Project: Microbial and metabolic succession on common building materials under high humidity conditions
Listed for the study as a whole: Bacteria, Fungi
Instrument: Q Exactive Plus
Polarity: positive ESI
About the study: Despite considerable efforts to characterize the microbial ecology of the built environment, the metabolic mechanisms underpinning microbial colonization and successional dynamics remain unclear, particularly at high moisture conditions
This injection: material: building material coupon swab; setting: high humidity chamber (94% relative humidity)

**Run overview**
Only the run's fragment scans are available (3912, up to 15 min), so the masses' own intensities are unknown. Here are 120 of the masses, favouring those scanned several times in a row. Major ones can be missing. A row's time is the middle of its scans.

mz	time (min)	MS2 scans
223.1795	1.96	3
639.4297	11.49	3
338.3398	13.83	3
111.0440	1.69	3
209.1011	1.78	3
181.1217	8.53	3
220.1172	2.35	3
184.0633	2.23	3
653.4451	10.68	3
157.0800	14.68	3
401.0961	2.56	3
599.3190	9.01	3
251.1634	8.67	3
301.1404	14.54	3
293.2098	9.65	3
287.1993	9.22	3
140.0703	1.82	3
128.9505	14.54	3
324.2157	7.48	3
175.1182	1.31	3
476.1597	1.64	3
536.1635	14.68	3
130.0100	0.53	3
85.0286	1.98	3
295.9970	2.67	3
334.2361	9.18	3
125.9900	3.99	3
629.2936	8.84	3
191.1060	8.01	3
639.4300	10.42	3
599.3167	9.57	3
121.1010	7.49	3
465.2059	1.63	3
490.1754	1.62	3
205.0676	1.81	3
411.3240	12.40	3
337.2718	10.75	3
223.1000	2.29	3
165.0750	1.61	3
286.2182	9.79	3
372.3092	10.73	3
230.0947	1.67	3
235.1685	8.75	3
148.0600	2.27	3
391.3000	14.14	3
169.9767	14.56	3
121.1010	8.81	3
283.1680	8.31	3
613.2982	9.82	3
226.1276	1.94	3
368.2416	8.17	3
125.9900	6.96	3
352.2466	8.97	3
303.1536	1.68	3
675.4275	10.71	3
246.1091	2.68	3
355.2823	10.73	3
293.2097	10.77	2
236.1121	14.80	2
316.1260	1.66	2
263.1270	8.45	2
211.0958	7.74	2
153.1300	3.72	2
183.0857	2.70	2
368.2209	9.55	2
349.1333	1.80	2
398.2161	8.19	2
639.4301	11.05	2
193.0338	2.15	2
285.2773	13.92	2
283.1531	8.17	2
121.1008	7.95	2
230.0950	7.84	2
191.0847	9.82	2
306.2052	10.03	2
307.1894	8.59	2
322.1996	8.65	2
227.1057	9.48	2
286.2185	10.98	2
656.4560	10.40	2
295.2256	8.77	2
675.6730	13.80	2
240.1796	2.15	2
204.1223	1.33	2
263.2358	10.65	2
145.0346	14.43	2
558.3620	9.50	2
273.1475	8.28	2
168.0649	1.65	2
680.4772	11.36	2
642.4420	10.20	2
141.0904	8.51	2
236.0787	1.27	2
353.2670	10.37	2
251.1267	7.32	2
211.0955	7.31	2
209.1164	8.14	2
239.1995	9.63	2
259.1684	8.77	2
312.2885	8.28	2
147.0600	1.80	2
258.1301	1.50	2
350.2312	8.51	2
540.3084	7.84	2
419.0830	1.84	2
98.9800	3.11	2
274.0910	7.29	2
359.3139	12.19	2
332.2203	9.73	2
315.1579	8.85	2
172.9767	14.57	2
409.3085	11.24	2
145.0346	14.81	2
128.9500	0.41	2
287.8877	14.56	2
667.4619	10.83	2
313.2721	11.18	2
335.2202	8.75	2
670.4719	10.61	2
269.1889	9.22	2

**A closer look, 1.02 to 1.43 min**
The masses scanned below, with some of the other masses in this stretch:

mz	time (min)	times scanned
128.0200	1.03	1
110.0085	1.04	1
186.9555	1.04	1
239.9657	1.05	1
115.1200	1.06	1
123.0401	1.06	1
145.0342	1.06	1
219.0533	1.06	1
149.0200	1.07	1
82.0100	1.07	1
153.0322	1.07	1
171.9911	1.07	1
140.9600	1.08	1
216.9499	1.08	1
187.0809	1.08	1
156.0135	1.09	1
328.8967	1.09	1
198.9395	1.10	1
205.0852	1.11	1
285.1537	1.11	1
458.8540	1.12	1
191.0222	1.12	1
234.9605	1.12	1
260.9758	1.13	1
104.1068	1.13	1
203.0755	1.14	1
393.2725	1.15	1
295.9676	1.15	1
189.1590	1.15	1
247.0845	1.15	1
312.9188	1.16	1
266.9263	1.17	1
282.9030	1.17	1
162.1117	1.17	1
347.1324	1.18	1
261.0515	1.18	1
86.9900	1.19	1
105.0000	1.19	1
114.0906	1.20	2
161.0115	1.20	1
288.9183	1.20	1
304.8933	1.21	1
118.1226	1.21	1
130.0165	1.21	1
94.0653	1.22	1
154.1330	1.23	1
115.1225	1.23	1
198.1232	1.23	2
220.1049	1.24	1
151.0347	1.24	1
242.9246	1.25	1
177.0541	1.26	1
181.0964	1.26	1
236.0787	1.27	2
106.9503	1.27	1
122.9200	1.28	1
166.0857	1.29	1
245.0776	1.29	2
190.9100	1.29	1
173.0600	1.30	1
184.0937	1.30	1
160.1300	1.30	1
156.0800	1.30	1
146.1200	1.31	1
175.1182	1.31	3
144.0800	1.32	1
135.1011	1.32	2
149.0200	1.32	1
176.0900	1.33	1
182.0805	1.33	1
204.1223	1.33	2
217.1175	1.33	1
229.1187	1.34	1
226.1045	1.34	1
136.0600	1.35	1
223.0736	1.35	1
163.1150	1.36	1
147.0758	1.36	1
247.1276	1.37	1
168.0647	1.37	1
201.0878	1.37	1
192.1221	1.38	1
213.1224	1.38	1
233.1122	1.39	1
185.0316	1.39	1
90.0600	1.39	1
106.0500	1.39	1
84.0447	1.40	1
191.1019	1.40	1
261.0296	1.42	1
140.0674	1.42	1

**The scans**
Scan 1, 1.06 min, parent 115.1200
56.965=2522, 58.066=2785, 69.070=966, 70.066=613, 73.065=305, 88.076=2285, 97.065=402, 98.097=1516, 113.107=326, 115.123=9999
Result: The ion is C6H15N2+.

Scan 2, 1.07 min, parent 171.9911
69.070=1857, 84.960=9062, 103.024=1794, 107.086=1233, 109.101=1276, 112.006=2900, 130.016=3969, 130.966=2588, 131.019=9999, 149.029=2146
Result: Reads as inorganic or metal-containing ion. A better scan would help confirm this.

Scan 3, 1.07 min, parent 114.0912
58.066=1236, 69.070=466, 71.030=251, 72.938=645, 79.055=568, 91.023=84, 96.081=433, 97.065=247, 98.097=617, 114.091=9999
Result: Ion C6H12NO+, likely [M+H]+ of C6H11NO; structure open.
Possible structures for C6H11NO [M+H]+ (probability): Caprolactam, OC1=NCCCCC1 (0.21); oxepan-2-imine, N=C1CCCCCO1 (0.05); not listed (0.74)

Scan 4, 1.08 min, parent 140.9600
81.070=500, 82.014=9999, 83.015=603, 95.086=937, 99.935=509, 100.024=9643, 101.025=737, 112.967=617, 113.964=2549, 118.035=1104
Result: No confident match or formula.

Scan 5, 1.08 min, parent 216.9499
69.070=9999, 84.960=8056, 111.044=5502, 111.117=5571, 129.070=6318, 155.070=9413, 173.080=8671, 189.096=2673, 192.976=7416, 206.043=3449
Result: Unassigned.

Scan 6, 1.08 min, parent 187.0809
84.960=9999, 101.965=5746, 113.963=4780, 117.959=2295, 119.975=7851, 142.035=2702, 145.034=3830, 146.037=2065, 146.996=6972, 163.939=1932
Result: Mass differences fit C3H6 to 145.034.

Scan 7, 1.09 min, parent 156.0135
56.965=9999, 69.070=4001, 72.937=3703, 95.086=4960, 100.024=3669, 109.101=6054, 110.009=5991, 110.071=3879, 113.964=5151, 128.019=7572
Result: Reads as inorganic or metal-containing ion. A better scan would help confirm this.

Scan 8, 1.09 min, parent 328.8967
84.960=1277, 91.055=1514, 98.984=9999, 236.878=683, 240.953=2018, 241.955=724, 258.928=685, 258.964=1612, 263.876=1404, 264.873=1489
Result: Reads as inorganic or metal-containing ion.

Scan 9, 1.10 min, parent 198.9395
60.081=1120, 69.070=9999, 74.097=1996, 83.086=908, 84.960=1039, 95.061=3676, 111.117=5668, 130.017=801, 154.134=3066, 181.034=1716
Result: Unknown.

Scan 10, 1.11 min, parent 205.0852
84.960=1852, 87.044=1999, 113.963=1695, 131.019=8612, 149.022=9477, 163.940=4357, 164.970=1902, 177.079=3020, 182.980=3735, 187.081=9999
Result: By mass alone: 87.044 C4H7O2+.

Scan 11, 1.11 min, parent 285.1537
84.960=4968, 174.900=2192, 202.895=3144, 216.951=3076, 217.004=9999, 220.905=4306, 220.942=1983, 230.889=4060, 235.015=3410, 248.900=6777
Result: Reads as inorganic or metal-containing ion.

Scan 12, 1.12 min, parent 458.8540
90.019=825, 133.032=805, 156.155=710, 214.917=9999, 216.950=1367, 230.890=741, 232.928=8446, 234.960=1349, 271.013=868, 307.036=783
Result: Reads as inorganic or metal-containing ion.

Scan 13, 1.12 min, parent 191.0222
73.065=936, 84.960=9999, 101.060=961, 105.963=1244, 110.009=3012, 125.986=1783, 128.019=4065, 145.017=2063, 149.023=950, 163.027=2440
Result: Probably not a sample metabolite as such: calcium adduct ion, CaC5H11O5+.

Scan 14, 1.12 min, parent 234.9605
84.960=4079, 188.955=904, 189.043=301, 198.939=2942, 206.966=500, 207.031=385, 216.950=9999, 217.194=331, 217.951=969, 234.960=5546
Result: Reads as inorganic or metal-containing ion.

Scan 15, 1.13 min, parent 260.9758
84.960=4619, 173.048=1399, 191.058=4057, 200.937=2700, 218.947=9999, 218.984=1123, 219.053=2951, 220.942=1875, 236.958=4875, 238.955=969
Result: Reads as inorganic or metal-containing ion.

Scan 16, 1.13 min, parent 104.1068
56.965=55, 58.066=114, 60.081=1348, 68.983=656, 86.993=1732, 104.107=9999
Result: The ion is C5H14NO+.

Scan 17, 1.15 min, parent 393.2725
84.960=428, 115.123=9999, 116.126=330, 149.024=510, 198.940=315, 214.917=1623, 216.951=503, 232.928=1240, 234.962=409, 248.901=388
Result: Ranked ion formulas (unconfirmed): C22H37N2O4+, score 0.20. By mass alone: 115.123 C6H15N2+.

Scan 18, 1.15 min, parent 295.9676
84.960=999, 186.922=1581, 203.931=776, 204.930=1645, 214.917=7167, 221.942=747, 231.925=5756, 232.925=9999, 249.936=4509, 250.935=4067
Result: Reads as inorganic or metal-containing ion.

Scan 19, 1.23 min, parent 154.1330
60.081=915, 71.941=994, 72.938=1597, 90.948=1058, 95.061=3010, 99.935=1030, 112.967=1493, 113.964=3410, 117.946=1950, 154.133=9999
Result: Ion formula probably C8H16N3+. A better scan would help confirm this.

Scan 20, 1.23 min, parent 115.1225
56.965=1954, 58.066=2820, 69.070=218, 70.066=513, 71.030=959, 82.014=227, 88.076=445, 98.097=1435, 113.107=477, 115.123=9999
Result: The ion is C6H15N2+.

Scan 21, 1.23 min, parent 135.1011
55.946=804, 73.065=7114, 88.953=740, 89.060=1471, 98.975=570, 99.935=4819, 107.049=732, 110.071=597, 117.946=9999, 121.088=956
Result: The ion is C6H15O3+. Much of the strong signal is not assigned to this ion.

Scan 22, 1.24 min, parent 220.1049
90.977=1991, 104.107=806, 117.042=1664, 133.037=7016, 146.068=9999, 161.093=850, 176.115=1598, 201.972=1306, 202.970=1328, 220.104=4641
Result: Ion C9H15N3NaO2+, likely [M+Na]+ of C9H15N3O2; structure open. Class: Carboxylic acids and derivatives.
Possible structures for C9H15N3O2 [M+Na]+ (probability): 2-[ethyl(methyl)amino]-3-(1H-imidazol-5-yl)propanoic acid, CCN(C)C(Cc1cnc[nH]1)C(=O)O (0.33); Hercynine, C[N+](C)(C)C(Cc1cnc[nH]1)C(=O)[O-] (0.10); not listed (0.57)

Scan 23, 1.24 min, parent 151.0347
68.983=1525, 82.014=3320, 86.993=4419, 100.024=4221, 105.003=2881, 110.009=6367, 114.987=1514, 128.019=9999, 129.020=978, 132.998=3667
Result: Probably not a sample metabolite as such: magnesium adduct ion, MgC5H7N2O2+.

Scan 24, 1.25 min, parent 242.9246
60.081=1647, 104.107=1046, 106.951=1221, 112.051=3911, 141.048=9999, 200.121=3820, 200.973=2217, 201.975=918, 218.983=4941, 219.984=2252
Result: Reads as inorganic or metal-containing ion. A better scan would help confirm this.

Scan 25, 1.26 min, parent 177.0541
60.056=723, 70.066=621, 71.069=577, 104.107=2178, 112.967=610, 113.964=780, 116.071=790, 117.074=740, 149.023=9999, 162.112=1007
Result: Ion C10H9O3+, likely [M+H]+ of C10H8O3; structure open.
Possible structures (probability): Monoethyl phthalate, CCOC(=O)c1ccccc1C(=O)O as [M+H-H2O]+ (0.14); 1a-methyl-7aH-oxireno[2,3-b]chromen-7-one, CC12Oc3ccccc3C(=O)C1O2 as [M+H]+ (0.10); 4-(1,3-dioxol-2-yl)benzaldehyde, O=Cc1ccc(C2OC=CO2)cc1 as [M+H]+ (0.09); not listed (0.67)

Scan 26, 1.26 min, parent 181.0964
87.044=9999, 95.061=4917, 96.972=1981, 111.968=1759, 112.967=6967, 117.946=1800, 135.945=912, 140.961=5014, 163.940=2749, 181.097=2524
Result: Ion formula probably C9H13N2O2+. Much of the strong signal is not assigned to this ion.

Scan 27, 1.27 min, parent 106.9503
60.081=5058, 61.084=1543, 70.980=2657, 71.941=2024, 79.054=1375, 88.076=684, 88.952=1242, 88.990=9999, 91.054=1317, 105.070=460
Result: No confident match or formula.

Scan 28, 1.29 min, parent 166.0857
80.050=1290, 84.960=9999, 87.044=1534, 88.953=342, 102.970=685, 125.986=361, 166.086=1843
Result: The ion is C9H12NO2+. A better scan would help confirm this. Much of the strong signal is not assigned to this ion.

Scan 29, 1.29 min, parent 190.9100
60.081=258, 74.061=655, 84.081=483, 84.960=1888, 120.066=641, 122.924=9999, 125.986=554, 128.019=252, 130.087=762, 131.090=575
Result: Reads as inorganic or metal-containing ion. A better scan would help confirm this.

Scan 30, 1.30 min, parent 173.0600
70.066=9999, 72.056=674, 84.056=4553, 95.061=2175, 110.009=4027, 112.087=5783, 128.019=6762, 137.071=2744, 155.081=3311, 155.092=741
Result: By mass alone: 112.087 C5H10N3+, 95.061 C5H7N2+, 70.066 C4H8N+. Possible markers: 70.066 (proline immonium).

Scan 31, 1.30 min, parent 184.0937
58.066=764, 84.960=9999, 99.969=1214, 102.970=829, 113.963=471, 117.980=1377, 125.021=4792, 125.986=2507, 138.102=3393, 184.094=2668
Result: The ion is C7H15NNaO3+. Another ion of the same compound would help confirm this. Much of the strong signal is not assigned to this ion.

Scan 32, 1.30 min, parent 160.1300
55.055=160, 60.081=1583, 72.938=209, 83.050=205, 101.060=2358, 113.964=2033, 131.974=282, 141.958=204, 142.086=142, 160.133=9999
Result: The ion is C8H18NO2+.

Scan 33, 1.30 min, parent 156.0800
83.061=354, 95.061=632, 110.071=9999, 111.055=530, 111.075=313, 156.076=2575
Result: Unknown.

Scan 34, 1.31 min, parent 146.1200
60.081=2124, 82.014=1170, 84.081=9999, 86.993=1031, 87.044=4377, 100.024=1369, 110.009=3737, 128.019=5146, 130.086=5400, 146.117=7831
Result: By mass alone: 60.081 C3H10N+.

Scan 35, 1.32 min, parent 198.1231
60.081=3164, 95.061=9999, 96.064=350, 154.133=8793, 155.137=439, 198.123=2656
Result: Appears at about the same time as scan 22, and together they fit one molecule, C9H15N3O2, as [M+Na]+ there and [M+H]+ here. [M+H]+ of C9H15N3O2, probably Hercynine, C[N+](C)(C)C(Cc1cnc[nH]1)C(=O)[O-]. Class: Carboxylic acids and derivatives.
Possible structures for C9H15N3O2 [M+H]+ (probability): Hercynine, C[N+](C)(C)C(Cc1cnc[nH]1)C(=O)[O-] (0.70); not listed (0.30)

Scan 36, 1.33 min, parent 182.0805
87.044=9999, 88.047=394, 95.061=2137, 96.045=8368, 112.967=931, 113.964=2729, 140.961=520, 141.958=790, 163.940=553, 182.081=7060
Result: The ion is C9H12NO3+.

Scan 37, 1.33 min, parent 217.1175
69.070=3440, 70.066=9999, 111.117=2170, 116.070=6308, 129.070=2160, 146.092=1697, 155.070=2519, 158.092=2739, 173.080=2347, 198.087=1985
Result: Ion C9H17N2O4+, likely [M+H]+ of C9H16N2O4; structure open. Class: Carboxylic acids and derivatives.

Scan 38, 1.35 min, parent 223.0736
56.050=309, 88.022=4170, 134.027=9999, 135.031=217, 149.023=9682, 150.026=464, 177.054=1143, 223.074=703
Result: [M+H]+ of C7H14N2O4S: Cystathionine, NC(CCSCC(N)C(=O)O)C(=O)O.
Possible structures for C7H14N2O4S [M+H]+ (probability): Cystathionine, NC(CCSCC(N)C(=O)O)C(=O)O (0.90); not listed (0.10)

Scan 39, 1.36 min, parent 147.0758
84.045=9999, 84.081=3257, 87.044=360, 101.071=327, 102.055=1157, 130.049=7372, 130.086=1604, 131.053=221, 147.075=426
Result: [M+H]+, C5H10N2O3, C(N)(CCC(=N)O)C(=O)O, Glutamine [level 2]

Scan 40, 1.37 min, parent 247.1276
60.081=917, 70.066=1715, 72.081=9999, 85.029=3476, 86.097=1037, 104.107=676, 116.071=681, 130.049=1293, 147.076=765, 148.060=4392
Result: [M+H]+ of C10H18N2O5. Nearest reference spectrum Val-Glu, CC(C)C(N)C(=O)NC(CCC(=O)O)C(=O)O; the fit is partial, so an isomer is as likely. (Carboxylic acids and derivatives)

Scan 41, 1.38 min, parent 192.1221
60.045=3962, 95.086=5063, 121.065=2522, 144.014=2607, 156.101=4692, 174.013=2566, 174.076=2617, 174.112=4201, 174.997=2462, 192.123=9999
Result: Ion formula probably C8H18NO4+.
Possible structures for C8H17NO4 [M+H]+ (probability): 2-ethyl-6-(hydroxymethyl)piperidine-3,4,5-triol, CCC1NC(CO)C(O)C(O)C1O (0.08); 5-amino-1-ethylcyclohexane-1,2,3,4-tetrol, CCC1(O)CC(N)C(O)C(O)C1O (0.04); not listed (0.88)

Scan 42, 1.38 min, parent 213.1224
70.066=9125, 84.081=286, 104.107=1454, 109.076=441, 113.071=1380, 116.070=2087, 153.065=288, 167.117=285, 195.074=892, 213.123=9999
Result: The ion is C10H17N2O3+. Class: Carboxylic acids and derivatives.

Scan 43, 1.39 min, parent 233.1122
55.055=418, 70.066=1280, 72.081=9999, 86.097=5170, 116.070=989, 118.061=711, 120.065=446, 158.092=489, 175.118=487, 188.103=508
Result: Ion C9H17N2O5+, likely [M+H]+ of C9H16N2O5; structure open.

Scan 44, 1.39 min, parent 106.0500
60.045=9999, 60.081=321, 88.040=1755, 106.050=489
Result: [M+H]+ of C3H7NO3: SERINE, NC(CO)C(=O)O. Class: Carboxylic acids and derivatives.
Possible structures for C3H7NO3 [M+H]+ (probability): SERINE, NC(CO)C(=O)O (0.92); not listed (0.08)

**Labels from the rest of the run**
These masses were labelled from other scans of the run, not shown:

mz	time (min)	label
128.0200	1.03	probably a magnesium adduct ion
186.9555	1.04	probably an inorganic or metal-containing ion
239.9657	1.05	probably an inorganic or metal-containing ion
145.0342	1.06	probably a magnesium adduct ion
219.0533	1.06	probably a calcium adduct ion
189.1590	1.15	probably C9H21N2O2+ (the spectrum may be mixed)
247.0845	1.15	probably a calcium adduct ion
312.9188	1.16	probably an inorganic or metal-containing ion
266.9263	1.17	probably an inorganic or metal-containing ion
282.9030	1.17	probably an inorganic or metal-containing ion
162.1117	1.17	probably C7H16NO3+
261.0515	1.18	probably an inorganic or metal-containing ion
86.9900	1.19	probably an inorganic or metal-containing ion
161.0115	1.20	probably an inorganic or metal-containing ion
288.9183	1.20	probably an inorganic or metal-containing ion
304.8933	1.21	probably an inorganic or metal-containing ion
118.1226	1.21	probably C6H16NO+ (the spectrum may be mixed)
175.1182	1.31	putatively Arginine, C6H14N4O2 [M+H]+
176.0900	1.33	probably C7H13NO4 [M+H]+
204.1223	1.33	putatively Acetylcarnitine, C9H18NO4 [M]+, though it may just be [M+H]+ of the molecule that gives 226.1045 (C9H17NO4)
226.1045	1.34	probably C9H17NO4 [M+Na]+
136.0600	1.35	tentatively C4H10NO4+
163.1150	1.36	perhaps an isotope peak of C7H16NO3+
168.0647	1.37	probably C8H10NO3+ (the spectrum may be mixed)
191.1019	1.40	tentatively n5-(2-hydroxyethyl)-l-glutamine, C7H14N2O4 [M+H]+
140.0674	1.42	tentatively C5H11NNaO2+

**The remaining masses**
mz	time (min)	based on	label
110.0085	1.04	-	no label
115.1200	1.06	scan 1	probably C6H15N2+
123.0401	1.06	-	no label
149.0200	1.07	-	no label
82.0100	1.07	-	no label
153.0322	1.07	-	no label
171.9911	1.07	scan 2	probably an inorganic or metal-containing ion
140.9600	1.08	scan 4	no label
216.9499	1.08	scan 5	no label
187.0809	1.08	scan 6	no label
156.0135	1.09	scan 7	probably an inorganic or metal-containing ion
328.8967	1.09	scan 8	probably an inorganic or metal-containing ion
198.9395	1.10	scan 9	no label
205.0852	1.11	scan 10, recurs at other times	no label (perhaps background, or a peak's tail)
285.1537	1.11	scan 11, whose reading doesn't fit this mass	no label
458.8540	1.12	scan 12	probably an inorganic or metal-containing ion
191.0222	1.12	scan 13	probably a calcium adduct ion
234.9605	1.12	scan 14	probably an inorganic or metal-containing ion
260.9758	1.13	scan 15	probably an inorganic or metal-containing ion
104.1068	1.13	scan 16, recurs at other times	probably C5H14NO+ (perhaps background, or a peak's tail)
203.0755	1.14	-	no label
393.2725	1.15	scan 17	no label
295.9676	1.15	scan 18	probably an inorganic or metal-containing ion
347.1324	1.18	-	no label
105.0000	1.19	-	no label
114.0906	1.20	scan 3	probably C6H11NO [M+H]+
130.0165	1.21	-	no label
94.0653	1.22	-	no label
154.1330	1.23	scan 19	tentatively C8H16N3+
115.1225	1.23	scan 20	C6H15N2+
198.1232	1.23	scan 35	likely Hercynine, C9H15N3O2 [M+H]+
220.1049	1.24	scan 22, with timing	probably [M+Na]+ of the molecule that gives 198.1232 (likely Hercynine)
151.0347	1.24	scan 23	probably a magnesium adduct ion
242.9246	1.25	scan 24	probably an inorganic or metal-containing ion
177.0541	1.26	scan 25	probably C10H8O3 [M+H]+
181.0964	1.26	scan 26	tentatively C9H13N2O2+ (the spectrum may be mixed)
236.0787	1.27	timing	probably [M+K]+ of the molecule that gives 198.1232 (likely Hercynine)
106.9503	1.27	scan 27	no label
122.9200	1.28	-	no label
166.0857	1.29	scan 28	probably C9H12NO2+ (the spectrum may be mixed)
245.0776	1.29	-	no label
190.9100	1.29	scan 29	probably an inorganic or metal-containing ion
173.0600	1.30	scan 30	no label
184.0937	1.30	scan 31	probably C7H15NNaO3+ (the spectrum may be mixed)
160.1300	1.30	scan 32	C8H18NO2+
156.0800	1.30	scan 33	no label
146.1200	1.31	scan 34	no label
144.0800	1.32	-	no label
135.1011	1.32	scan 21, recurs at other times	probably C6H15O3+ (the spectrum may be mixed) (perhaps background, or a peak's tail)
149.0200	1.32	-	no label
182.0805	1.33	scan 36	C9H12NO3+
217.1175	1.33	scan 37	probably C9H16N2O4 [M+H]+
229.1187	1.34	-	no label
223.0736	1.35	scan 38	Cystathionine, C7H14N2O4S [M+H]+
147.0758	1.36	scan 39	putatively Glutamine, C5H10N2O3 [M+H]+
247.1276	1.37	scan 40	tentatively Val-Glu or an isomer, C10H18N2O5 [M+H]+
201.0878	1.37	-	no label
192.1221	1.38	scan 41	tentatively C8H18NO4+
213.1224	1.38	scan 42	C10H17N2O3+
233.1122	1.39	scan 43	probably C9H16N2O5 [M+H]+
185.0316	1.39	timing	probably [M+K]+ of the molecule that gives 147.0758 (putatively Glutamine)
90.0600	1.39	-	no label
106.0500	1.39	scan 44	SERINE, C3H7NO3 [M+H]+
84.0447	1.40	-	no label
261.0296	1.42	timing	probably [M+K]+ of the molecule that gives 223.0736 (Cystathionine)

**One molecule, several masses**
- At 1.23 min, 3 masses probably come from one molecule, likely Hercynine (C9H15N3O2): 198.1232 [M+H]+, 220.1049 [M+Na]+ and 236.0787 [M+K]+.
- At 1.35 min, 2 masses probably come from one molecule, Cystathionine (C7H14N2O4S): 223.0736 [M+H]+ and 261.0296 [M+K]+.
- At 1.36 min, 2 masses probably come from one molecule, putatively Glutamine (C5H10N2O3): 147.0758 [M+H]+ and 185.0316 [M+K]+.